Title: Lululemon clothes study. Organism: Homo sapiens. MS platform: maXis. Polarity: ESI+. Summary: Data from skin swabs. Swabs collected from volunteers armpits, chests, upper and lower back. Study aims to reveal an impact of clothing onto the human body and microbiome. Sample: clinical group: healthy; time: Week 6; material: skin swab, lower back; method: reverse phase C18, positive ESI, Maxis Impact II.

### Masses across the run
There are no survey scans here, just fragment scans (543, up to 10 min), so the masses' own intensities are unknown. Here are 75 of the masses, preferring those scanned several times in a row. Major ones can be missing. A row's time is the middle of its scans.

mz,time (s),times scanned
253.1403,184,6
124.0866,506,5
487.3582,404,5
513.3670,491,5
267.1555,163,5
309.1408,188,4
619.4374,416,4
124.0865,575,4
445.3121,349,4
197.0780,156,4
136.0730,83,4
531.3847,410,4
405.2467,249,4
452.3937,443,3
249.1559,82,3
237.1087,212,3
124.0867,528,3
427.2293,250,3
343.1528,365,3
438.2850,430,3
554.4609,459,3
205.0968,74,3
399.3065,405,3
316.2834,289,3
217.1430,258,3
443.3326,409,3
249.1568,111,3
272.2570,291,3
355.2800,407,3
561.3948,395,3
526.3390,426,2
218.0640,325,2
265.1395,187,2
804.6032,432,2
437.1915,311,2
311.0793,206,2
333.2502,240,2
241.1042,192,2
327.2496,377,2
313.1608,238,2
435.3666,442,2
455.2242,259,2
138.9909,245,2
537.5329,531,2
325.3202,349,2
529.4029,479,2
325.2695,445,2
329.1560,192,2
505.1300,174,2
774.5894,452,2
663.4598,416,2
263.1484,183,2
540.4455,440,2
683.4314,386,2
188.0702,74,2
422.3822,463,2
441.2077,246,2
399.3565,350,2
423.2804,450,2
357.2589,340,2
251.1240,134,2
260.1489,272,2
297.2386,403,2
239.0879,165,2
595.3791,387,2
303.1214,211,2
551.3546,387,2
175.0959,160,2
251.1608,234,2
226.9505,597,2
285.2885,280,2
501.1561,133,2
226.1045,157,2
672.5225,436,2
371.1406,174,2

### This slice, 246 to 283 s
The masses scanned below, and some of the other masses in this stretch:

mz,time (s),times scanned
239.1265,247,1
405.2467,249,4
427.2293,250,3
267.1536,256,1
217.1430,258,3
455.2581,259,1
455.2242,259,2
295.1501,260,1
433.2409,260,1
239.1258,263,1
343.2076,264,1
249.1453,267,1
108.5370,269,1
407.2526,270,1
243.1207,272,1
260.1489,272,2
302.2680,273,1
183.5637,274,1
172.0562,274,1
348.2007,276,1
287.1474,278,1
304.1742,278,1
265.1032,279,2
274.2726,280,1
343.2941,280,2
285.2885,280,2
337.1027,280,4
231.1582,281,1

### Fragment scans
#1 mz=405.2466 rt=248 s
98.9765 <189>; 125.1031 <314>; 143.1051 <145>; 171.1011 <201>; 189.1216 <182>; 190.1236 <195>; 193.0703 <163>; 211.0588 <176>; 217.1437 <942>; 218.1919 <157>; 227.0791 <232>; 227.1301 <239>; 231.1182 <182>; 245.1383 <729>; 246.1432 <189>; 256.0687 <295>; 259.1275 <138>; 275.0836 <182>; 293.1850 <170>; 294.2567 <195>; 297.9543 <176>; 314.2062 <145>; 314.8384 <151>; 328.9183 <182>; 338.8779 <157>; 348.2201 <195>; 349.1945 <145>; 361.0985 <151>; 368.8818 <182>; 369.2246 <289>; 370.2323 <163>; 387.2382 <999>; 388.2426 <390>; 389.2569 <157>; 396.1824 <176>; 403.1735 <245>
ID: Composition C20H37O8+; not identified further. A better scan would help confirm this.

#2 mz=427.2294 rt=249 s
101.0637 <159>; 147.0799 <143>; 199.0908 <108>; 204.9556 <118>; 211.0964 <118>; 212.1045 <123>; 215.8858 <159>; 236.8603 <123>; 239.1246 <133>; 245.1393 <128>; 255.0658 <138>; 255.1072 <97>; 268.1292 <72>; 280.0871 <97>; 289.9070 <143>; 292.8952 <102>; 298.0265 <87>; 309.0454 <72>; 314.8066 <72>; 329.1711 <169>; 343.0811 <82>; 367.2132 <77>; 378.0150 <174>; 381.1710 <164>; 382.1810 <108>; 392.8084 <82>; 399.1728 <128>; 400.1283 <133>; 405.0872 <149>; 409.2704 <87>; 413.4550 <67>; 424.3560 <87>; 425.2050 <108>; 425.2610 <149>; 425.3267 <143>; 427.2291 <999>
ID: Composition C20H36NaO8+; not identified further. Another ion of the same compound would help confirm this. Much of the strong signal is not assigned to this ion.

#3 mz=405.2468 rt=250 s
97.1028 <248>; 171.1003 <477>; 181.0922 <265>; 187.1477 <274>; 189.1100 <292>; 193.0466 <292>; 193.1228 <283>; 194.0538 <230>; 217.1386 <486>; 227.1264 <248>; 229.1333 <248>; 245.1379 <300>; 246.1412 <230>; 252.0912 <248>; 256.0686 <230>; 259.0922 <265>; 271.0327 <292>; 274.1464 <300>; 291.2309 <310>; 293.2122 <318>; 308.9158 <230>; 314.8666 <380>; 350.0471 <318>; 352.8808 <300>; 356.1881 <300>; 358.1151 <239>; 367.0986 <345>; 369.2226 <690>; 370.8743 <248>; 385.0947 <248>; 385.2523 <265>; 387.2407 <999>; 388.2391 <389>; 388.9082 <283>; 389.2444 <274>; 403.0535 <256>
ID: Composition C20H37O8+; not identified further. A better scan would help confirm this. Much of the strong signal is not assigned to this ion.

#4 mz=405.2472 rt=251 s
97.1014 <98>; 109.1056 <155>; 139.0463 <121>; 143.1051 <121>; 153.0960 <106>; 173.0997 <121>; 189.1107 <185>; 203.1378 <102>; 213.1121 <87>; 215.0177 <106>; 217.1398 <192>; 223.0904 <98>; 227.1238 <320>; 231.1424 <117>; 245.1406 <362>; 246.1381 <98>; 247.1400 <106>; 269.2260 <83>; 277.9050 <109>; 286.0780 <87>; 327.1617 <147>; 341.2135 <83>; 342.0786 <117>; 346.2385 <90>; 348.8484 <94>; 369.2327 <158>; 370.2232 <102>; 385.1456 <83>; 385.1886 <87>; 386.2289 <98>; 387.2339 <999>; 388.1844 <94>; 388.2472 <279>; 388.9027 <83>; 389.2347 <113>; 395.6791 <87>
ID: Composition C20H37O8+; not identified further. A better scan would help confirm this.

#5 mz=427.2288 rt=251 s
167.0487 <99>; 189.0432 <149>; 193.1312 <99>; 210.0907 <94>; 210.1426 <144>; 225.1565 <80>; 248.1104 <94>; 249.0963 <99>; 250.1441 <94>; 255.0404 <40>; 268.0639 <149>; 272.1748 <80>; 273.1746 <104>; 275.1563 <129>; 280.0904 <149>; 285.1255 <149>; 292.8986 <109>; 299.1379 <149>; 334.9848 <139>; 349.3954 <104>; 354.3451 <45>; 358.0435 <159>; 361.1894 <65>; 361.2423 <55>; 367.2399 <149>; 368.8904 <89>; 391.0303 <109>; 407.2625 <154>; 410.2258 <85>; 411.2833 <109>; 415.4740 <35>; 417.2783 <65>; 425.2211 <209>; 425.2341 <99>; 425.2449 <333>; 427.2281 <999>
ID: Ion formula probably C21H34F2NaO5+. Another ion of the same compound would help confirm this.

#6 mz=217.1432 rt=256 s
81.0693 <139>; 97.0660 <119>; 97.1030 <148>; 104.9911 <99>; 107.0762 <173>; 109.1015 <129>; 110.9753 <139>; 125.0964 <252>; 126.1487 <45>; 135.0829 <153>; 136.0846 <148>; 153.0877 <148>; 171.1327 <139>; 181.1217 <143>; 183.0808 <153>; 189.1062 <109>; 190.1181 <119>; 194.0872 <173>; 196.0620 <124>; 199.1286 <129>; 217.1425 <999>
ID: Ion C11H21O4+, likely [M+H]+ of C11H20O4; structure open.

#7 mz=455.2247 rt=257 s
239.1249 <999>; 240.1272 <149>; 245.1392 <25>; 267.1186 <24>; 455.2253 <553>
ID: Ion formula probably C21H36NaO9+.
Annotated peaks: 239.1249: C11H20NaO4+; 455.2253: precursor

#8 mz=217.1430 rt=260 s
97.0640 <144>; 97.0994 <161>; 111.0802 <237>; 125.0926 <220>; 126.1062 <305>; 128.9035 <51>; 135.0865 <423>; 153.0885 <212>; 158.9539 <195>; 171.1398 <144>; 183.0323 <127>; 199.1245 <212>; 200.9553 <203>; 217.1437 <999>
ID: Composition C11H21O4+; not identified further. A better scan would help confirm this.

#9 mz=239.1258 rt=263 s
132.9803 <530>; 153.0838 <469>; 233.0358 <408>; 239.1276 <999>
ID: Ion formula probably C11H20NaO4+. Another ion of the same compound would help confirm this.

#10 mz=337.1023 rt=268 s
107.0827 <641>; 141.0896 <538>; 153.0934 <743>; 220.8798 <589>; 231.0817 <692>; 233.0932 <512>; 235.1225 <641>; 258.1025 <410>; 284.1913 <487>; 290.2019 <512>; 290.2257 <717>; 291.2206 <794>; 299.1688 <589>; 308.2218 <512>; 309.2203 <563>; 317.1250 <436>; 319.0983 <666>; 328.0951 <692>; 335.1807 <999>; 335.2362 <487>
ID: Ion formula probably C18H18NaO5+. Another ion of the same compound would help confirm this.

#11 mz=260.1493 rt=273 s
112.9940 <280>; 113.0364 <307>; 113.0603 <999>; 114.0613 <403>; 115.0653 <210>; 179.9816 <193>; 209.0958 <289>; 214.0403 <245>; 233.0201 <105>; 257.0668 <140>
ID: Ion formula probably C12H22NO5+. Much of the strong signal is not assigned to this ion.

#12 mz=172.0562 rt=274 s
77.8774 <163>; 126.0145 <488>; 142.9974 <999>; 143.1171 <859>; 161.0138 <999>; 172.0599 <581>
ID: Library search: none. Formula: undetermined. Precursor loses C2H6O to 126.0145.

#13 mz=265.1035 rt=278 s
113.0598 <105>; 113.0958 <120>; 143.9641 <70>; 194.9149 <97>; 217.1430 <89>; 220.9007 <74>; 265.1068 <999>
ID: Ion formula probably C12H18NaO5+. Another ion of the same compound would help confirm this.

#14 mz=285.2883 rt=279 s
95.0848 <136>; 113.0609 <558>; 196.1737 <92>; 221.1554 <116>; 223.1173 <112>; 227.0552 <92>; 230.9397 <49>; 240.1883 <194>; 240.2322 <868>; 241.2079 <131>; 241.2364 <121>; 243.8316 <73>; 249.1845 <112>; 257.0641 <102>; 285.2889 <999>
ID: Ion formula probably C17H37N2O+. A better scan would help confirm this.

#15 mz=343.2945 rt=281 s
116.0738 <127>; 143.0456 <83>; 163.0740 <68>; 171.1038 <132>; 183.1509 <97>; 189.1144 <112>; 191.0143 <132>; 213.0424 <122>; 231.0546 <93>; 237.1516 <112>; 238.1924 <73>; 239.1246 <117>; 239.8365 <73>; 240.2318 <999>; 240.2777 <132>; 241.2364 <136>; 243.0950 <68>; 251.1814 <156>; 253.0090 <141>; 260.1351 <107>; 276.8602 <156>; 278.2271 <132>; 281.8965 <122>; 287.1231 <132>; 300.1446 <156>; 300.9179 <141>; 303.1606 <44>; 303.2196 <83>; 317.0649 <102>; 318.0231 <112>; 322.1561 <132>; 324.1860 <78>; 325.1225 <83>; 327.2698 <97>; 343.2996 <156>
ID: Ion formula probably C19H39N2O3+. Much of the strong signal is not assigned to this ion.

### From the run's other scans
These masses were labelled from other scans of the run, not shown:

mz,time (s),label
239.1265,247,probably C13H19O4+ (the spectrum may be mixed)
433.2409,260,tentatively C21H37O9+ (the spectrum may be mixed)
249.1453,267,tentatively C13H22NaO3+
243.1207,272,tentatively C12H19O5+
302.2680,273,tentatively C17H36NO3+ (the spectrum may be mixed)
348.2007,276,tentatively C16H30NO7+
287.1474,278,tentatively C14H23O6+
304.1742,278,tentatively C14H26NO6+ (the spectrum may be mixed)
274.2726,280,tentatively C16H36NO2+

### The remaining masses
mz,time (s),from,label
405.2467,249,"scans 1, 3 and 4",probably C20H37O8+
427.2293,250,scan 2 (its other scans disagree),probably C20H36NaO8+ (the spectrum may be mixed)
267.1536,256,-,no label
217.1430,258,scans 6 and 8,probably C11H20O4 [M+H]+
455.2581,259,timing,probably [2M+Na]+ of the molecule that gives 217.1430 (C11H20O4)
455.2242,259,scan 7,tentatively C21H36NaO9+
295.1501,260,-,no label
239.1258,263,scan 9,tentatively C11H20NaO4+
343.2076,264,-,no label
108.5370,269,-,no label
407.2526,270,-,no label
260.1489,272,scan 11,tentatively C12H22NO5+ (the spectrum may be mixed)
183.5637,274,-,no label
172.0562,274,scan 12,no label
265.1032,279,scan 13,tentatively C12H18NaO5+
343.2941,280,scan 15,tentatively C19H39N2O3+ (the spectrum may be mixed)
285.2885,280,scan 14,tentatively C17H37N2O+
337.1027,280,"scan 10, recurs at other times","tentatively C18H18NaO5+ (perhaps background, or a peak's tail)"
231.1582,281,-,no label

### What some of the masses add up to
- At 258 s, 2 masses probably come from one molecule, C11H20O4: 217.1430 [M+H]+ and 455.2581 [2M+Na]+.